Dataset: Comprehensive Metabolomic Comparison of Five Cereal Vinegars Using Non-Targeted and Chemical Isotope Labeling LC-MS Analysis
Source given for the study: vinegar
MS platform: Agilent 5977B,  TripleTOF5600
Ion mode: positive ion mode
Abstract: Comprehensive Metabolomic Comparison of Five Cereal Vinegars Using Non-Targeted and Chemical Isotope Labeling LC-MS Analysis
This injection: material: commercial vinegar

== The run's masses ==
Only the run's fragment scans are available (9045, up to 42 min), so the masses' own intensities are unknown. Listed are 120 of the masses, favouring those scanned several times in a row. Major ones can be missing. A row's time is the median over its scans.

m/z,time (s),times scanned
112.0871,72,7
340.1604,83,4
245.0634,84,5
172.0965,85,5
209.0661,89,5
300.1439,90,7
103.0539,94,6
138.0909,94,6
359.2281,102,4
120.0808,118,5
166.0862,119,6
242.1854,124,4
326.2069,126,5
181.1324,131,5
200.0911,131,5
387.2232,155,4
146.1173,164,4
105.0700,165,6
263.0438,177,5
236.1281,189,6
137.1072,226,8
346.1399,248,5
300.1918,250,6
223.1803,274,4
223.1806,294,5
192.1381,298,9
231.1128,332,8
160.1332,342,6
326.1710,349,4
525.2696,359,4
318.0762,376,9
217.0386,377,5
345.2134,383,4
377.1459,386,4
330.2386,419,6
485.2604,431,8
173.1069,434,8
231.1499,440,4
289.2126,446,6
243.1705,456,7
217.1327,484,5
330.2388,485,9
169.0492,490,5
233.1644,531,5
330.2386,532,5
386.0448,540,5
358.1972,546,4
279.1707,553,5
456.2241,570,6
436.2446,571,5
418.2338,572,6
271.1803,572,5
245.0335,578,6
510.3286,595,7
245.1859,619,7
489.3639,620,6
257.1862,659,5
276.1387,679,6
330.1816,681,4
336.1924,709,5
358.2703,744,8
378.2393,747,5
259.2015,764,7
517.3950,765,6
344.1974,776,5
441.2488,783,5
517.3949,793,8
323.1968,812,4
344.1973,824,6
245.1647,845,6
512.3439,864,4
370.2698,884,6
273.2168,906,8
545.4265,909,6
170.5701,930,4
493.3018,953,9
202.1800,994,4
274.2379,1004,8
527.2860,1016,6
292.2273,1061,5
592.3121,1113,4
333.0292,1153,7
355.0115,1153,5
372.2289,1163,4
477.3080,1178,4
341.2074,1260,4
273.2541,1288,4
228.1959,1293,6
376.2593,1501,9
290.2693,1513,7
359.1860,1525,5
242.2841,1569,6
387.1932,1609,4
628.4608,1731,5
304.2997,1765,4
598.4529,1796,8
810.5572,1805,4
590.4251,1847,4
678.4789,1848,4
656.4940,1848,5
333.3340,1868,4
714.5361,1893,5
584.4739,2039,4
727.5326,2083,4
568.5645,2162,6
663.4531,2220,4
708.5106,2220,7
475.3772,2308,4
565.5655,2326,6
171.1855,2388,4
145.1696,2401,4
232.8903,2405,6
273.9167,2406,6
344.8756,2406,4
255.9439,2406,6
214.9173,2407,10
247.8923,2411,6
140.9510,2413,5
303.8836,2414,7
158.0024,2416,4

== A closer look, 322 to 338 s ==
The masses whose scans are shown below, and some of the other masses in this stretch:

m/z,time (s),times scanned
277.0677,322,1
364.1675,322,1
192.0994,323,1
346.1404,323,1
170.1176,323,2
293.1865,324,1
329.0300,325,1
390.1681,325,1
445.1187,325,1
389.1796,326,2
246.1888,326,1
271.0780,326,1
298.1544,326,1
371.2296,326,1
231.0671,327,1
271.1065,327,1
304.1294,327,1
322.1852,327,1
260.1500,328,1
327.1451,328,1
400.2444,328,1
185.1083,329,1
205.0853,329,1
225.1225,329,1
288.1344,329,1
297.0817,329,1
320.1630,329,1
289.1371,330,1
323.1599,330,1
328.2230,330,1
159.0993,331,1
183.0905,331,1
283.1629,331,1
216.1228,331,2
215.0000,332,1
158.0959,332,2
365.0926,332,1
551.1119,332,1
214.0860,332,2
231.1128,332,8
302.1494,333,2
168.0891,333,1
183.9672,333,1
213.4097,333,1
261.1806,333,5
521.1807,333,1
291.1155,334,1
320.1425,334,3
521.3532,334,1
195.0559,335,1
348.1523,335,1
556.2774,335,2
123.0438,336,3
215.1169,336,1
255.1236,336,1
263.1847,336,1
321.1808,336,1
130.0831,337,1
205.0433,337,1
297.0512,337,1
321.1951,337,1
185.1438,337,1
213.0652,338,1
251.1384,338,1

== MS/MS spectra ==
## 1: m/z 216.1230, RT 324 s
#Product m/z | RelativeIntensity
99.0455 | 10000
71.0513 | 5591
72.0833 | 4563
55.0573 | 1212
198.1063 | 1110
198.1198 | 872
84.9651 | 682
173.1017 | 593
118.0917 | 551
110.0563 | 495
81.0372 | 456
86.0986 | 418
Best ion formula, uncertain: C10H18NO4+. Another ion of the same compound would help confirm this. Much of the strong signal is not assigned to this ion.

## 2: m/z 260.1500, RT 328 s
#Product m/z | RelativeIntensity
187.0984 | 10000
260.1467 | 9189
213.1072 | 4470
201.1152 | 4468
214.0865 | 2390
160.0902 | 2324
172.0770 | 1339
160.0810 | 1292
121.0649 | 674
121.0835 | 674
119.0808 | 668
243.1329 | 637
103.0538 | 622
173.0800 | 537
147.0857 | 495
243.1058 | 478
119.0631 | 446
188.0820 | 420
Not annotated.

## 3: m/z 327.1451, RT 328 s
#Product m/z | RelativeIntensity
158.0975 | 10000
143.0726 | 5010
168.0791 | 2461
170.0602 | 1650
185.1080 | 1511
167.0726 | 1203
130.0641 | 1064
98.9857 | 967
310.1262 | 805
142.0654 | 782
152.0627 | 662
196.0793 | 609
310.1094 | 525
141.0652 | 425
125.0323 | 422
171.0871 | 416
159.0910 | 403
Fragments with one fitting formula: 158.0975 C11H12N+, 142.0654 C10H8N+.

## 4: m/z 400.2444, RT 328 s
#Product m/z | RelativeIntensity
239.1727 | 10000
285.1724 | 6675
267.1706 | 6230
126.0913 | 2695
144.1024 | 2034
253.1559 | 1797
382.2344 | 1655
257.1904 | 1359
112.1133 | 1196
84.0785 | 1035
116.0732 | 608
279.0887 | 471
Precursor loses H2O to 382.2344. Fragments with one fitting formula: 112.1133 C7H14N+.

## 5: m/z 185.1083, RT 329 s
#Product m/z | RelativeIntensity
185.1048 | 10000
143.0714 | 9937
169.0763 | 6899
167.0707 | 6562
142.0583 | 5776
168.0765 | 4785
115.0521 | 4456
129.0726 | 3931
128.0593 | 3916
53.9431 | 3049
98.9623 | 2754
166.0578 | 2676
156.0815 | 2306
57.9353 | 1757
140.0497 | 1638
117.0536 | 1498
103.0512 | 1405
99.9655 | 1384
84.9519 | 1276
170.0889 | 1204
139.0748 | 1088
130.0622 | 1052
Fragments with one fitting formula: 156.0815 C11H10N+.

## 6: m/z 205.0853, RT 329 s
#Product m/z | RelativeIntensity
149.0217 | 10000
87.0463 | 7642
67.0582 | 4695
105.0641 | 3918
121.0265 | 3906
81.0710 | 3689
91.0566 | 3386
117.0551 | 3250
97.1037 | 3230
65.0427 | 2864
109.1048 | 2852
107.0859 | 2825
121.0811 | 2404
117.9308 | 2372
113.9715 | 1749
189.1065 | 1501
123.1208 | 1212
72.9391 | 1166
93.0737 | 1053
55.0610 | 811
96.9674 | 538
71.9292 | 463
Best ion formula, uncertain: C12H13O3+. This spectrum alone may not be enough to confirm it. Much of the strong signal is not assigned to this ion.

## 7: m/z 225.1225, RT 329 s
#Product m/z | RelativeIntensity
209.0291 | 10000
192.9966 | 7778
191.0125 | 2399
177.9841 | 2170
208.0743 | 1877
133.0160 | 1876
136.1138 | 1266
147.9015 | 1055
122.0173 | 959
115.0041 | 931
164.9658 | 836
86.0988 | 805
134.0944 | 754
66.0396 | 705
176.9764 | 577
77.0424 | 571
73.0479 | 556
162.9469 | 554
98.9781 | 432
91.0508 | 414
Best ion formula, uncertain: C11H17N2O3+. This spectrum alone may not be enough to confirm it. Much of the strong signal is not assigned to this ion.

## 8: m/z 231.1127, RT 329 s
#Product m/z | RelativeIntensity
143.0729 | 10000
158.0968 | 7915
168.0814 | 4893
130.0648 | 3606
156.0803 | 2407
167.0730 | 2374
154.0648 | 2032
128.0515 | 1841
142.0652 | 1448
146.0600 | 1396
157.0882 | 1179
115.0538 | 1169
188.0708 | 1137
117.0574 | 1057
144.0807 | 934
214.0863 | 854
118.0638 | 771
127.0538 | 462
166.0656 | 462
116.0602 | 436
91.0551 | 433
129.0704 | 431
C13H14N2O2, seen as [M+H]+. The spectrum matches Tetrahydroharman-3-carboxylic acid, CC1NC(C(=O)O)Cc2c1[nH]c1ccccc21 (MSI level 2). Compound class: Alkaloids and derivatives / Harmala alkaloids.
Peaks:
  91.0551: C7H7+
  115.0538: C9H7+
  117.0574: C8H7N+•
  127.0538: C10H7+
  129.0704: C10H9+
  130.0648: C9H8N+ indolylmethyl (quinolinium)
  142.0652: C10H8N+
  143.0729: C10H9N+•
  144.0807: C10H10N+
  146.0600: C9H8NO+
  154.0648: C11H8N+
  156.0803: C11H10N+
  157.0882: C11H11N+•
  158.0968: C11H12N+
  167.0730: C12H9N+•
  168.0814: C12H10N+

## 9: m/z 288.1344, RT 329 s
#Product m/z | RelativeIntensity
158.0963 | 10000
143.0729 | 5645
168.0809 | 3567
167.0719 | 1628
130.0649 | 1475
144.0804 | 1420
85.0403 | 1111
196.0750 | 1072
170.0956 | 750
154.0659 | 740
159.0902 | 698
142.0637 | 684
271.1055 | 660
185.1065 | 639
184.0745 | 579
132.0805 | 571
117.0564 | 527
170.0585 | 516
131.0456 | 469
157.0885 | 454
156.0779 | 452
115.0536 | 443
The ion is C15H18N3O3+. Likely class: Carboxylic acids and derivatives.
Peaks:
  85.0403: C3H5N2O+
  115.0536: C9H7+
  130.0649: C9H8N+
  131.0456: C4H7N2O3+
  132.0805: C9H10N+
  143.0729: C10H9N+•
  144.0804: C10H10N+
  154.0659: C11H8N+
  156.0779: C6H10N3O2+
  158.0963: C11H12N+
  168.0809: C12H10N+
  170.0956: C12H12N+
  185.1065: C12H13N2+
  196.0750: C13H10NO+

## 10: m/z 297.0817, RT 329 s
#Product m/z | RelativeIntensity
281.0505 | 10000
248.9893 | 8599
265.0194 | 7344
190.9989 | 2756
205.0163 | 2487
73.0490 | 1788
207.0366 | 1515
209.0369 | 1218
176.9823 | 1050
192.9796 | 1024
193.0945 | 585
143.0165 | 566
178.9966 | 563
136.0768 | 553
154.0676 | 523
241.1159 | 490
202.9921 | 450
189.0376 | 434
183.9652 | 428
Likely siloxane background ion.

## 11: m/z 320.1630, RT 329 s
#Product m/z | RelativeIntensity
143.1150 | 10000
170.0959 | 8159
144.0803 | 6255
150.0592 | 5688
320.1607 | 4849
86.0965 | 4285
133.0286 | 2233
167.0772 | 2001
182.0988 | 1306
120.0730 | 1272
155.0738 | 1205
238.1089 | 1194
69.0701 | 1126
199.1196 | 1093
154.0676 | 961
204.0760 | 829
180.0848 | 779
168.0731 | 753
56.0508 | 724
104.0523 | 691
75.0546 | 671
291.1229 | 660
Ion C13H26N3O4S+, likely [M+H]+ of C13H25N3O4S; structure open. Likely class: Carboxylic acids and derivatives.
Structure candidates for C13H25N3O4S [M+H]+, most likely first:
  Val-Ala-Met, CSCCC(NC(=O)C(C)NC(=O)C(N)C(C)C)C(=O)O (15%)
  Gly-Leu-Met, CSCCC(NC(=O)C(CC(C)C)NC(=O)CN)C(=O)O (6%)
  Leu-Gly-Met, CSCCC(NC(=O)CNC(=O)C(N)CC(C)C)C(=O)O (6%)
  Ala-Val-Met, CSCCC(NC(=O)C(NC(=O)C(C)N)C(C)C)C(=O)O (4%)
  Gly-Ile-Met, CCC(C)C(NC(=O)CN)C(=O)NC(CCSC)C(=O)O (4%)
  none of these (65%)
Peaks:
  69.0701: C5H9+
  75.0546: C2H7N2O+
  86.0965: C5H12N+
  104.0523: C4H10NS+
  133.0286: C8H5O2+
  144.0803: C10H10N+
  150.0592: C5H12NO2S+
  155.0738: C11H9N+•
  167.0772: C9H13NS+•
  170.0959: C12H12N+
  180.0848: C10H14NS+
  182.0988: C10H16NS+
  320.1607: C13H26N3O4S+ precursor

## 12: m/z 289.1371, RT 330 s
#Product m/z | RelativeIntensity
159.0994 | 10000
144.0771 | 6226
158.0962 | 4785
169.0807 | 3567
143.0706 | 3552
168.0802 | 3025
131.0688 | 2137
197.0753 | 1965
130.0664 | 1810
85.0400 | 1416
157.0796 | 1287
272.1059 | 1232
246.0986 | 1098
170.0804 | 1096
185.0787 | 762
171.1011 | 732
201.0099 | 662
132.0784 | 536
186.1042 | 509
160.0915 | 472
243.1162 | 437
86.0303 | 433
The ion is C15H18N3O3+. The selected precursor is its M+1 isotope peak.

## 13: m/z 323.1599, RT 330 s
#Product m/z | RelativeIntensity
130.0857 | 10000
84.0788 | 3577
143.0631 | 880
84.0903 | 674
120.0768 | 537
Ion C16H23N2O5+, likely [M+H]+ of C16H22N2O5; structure open.
Structure candidates for C16H22N2O5 [M+H]+, most likely first:
  CCOC(=O)c1c(C)[nH]c(C(=O)N2CCCC(C(=O)O)C2)c1C (37%)
  O=C(CC1C2=CC(C(=O)N3CCCCC3C(=O)O)C1CC2)NO (3%)
  none of these (60%)
Peaks:
  130.0857: C6H12NO2+

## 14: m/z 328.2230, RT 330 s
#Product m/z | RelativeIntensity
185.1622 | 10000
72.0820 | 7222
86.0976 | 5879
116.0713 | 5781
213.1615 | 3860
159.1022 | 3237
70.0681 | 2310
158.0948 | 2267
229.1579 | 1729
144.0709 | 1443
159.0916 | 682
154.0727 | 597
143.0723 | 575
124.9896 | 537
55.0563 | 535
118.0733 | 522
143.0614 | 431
The ion is C16H30N3O4+. Likely class: Carboxylic acids and derivatives.
Peaks:
  72.0820: C4H10N+
  86.0976: C5H12N+
  116.0713: C5H10NO2+
  143.0614: C9H7N2+
  159.0916: C10H11N2+
  159.1022: C8H15O3+
  213.1615: C11H21N2O2+
  229.1579: C14H19N3+•

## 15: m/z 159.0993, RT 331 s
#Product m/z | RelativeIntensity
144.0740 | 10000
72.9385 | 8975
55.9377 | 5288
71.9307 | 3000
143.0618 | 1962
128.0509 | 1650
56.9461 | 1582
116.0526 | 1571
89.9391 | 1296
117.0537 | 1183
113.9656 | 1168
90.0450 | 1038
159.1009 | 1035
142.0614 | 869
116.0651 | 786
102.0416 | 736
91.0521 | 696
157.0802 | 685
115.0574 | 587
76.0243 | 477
Best ion formula, uncertain: C11H12N+. The selected precursor is its M+1 isotope peak.

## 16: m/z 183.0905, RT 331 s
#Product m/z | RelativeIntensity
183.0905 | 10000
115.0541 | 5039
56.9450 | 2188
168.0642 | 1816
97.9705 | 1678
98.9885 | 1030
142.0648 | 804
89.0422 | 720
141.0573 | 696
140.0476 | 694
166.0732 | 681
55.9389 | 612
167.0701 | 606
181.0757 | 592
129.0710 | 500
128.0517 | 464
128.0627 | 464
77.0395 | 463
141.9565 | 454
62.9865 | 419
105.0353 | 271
Ion C12H11N2+, likely [M+H]+ of C12H10N2; structure open.

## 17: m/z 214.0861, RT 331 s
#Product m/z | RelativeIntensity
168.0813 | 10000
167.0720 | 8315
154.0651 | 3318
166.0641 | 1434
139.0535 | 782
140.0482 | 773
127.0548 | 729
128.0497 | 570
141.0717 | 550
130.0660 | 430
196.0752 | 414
Appears at about the same time as scan 8, and the two masses fit one molecule, C13H14N2O2, as [M+H]+ there and [M+H-NH3]+ here. So this ion is probably C13H12NO2+.
Peaks:
  127.0548: C10H7+
  128.0497: C9H6N+
  130.0660: C9H8N+
  139.0535: C11H7+
  154.0651: C11H8N+
  167.0720: C12H9N+•
  168.0813: C12H10N+
  196.0752: C13H10NO+

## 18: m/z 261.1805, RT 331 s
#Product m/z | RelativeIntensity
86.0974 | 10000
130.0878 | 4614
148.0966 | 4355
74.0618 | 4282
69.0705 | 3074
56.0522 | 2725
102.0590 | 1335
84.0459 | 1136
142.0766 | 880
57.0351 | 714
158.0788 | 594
Best ion formula, uncertain: C12H25N2O4+. This spectrum alone may not be enough to confirm it.
Peaks:
  69.0705: C5H9+
  86.0974: C5H12N+
  148.0966: C6H14NO3+

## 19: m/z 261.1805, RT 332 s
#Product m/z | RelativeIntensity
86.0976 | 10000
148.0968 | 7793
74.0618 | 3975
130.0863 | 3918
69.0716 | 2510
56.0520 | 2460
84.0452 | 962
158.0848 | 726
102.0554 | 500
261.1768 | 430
Ion C12H25N2O4+, likely [M+H]+ of C12H24N2O4; structure open. Likely class: Carboxylic acids and derivatives.
Structure candidates for C12H24N2O4 [M+H]+, most likely first:
  CCOC(=O)C(NC(=O)C(N)C(C)CC)C(C)O (in silico) (20%)
  none of these (80%)
Peaks:
  84.0452: C4H6NO+
  86.0976: C5H12N+
  102.0554: C4H8NO2+
  130.0863: C6H12NO2+
  148.0968: C6H14NO3+

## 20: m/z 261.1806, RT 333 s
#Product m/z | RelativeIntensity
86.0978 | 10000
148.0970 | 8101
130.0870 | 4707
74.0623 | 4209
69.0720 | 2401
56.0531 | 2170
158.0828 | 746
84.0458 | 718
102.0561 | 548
Fragments with one fitting formula: 148.0970 C6H14NO3+, 130.0870 C6H12NO2+, 102.0561 C4H8NO2+.

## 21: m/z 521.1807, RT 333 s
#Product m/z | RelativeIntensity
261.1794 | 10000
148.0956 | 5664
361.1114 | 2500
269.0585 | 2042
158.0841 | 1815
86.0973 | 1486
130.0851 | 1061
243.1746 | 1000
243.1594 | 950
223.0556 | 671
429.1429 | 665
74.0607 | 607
Fragments with one fitting formula: 86.0973 C5H12N+, 74.0607 C3H8NO+.

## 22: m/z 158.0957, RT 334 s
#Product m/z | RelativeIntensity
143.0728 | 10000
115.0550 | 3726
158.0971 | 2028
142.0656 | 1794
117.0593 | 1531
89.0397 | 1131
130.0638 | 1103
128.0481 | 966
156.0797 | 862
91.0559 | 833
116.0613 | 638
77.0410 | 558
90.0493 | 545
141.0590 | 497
The ion is C11H12N+. May be an in-source fragment.
Peaks:
  89.0397: C7H5+
  115.0550: C9H7+
  142.0656: C10H8N+
  143.0728: C10H9N+•
  158.0971: C11H12N+ precursor

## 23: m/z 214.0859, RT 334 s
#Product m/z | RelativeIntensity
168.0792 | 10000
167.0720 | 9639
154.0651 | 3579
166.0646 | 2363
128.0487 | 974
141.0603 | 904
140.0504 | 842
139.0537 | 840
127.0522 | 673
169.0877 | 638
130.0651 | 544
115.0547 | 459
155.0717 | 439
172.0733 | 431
Appears at about the same time as scan 8, and the two masses fit one molecule, C13H14N2O2, as [M+H]+ there and [M+H-NH3]+ here. So this ion is probably C13H12NO2+.
Peaks:
  115.0547: C9H7+
  128.0487: C9H6N+
  130.0651: C9H8N+
  139.0537: C11H7+
  140.0504: C10H6N+
  154.0651: C11H8N+
  166.0646: C12H8N+
  167.0720: C12H9N+•

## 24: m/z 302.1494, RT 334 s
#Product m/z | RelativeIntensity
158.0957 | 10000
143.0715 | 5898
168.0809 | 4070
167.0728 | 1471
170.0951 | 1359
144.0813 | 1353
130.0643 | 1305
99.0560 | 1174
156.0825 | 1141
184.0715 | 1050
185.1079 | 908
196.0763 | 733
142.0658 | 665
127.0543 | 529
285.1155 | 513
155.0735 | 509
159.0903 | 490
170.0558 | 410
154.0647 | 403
Ion C16H20N3O3+, likely [M+H]+ of C16H19N3O3; structure open. Likely class: Harmala alkaloids.
Structure candidates for C16H19N3O3 [M+H]+, most likely first:
  CC(NC(=O)C1Cc2c([nH]c3ccccc23)C(C)N1)C(=O)O (in silico) (19%)
  none of these (81%)
Peaks:
  99.0560: C4H7N2O+
  127.0543: C10H7+
  130.0643: C9H8N+
  142.0658: C10H8N+
  143.0715: C7H11O3+
  144.0813: C10H10N+
  154.0647: C11H8N+
  158.0957: C11H12N+
  167.0728: C12H9N+•
  168.0809: C12H10N+
  170.0558: C6H8N3O3+
  184.0715: C7H10N3O3+
  185.1079: C12H13N2+
  196.0763: C13H10NO+

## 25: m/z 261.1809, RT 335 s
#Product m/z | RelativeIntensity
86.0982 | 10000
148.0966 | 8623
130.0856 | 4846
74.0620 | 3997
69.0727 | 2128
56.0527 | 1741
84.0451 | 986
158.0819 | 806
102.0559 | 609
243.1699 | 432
Fragments with one fitting formula: 158.0819 C7H12NO3+, 148.0966 C6H14NO3+, 102.0559 C4H8NO2+, 84.0451 C4H6NO+.

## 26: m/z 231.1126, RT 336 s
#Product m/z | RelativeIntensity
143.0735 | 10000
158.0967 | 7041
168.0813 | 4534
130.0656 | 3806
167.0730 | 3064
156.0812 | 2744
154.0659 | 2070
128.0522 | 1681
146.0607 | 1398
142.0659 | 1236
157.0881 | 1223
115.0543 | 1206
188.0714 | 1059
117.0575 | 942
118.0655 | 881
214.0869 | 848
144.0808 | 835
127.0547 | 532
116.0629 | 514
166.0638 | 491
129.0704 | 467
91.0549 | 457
Level 2: Tetrahydroharman-3-carboxylic acid | C13H14N2O2 | [M+H]+ | CC1NC(C(=O)O)Cc2c1[nH]c1ccccc21. Compound class: Harmala alkaloids.
Peaks:
  91.0549: C7H7+
  115.0543: C9H7+
  118.0655: C8H8N+
  127.0547: C10H7+
  129.0704: C10H9+
  130.0656: C9H8N+ indolylmethyl (quinolinium)
  142.0659: C10H8N+
  143.0735: C10H9N+•
  144.0808: C10H10N+
  146.0607: C9H8NO+
  154.0659: C11H8N+
  156.0812: C11H10N+
  157.0881: C11H11N+•
  158.0967: C11H12N+
  167.0730: C12H9N+•
  168.0813: C12H10N+

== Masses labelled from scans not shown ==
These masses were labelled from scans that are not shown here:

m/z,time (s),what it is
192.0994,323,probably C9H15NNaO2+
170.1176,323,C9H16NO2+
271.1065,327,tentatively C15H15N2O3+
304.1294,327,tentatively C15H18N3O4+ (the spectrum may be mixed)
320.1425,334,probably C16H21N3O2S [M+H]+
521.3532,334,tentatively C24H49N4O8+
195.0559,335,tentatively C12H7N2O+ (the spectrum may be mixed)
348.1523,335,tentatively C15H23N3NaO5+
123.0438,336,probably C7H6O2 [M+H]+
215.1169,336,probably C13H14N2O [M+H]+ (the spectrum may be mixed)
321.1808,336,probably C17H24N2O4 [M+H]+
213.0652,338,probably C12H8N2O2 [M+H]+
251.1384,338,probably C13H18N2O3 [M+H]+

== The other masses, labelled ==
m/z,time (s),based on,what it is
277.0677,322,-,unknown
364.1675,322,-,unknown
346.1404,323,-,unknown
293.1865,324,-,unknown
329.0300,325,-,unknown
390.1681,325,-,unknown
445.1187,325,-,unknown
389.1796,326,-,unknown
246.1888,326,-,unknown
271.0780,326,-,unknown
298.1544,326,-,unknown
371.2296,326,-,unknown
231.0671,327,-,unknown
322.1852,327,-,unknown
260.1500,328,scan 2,unknown
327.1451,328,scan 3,unknown
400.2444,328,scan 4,unknown
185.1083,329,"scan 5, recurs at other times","unknown (perhaps background, or a peak's tail)"
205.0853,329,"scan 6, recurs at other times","tentatively C12H13O3+ (the spectrum may be mixed) (perhaps background, or a peak's tail)"
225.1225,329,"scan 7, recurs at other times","tentatively C11H17N2O3+ (the spectrum may be mixed) (perhaps background, or a peak's tail)"
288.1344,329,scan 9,C15H18N3O3+
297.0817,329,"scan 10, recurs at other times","probably a siloxane background ion (perhaps background, or a peak's tail)"
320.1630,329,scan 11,probably C13H25N3O4S [M+H]+
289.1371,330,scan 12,perhaps an isotope peak of C15H18N3O3+
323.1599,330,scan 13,probably C16H22N2O5 [M+H]+
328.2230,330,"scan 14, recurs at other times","C16H30N3O4+ (perhaps background, or a peak's tail)"
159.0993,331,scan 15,perhaps an isotope peak of C11H12N+
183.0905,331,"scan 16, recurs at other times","probably C12H10N2 [M+H]+ (perhaps background, or a peak's tail)"
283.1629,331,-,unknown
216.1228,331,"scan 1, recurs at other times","tentatively C10H18NO4+ (the spectrum may be mixed) (perhaps background, or a peak's tail)"
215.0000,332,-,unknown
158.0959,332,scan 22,probably C11H12N+
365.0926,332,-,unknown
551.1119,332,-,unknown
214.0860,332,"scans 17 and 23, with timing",probably [M+H-NH3]+ of the molecule that gives 231.1128 (putatively Tetrahydroharman-3-carboxylic acid)
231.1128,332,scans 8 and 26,"putatively Tetrahydroharman-3-carboxylic acid, C13H14N2O2 [M+H]+"
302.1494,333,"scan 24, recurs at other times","probably C16H19N3O3 [M+H]+ (perhaps background, or a peak's tail)"
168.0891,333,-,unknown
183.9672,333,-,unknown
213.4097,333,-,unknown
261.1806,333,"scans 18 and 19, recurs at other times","probably C12H24N2O4 [M+H]+ (perhaps background, or a peak's tail)"
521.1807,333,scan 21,unknown
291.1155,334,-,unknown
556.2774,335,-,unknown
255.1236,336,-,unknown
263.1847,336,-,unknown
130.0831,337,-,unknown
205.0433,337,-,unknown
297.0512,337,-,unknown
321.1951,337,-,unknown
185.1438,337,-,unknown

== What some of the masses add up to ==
- At 332 s, 2 masses probably come from one molecule, putatively Tetrahydroharman-3-carboxylic acid (C13H14N2O2): 231.1128 [M+H]+ and 214.0860 [M+H-NH3]+.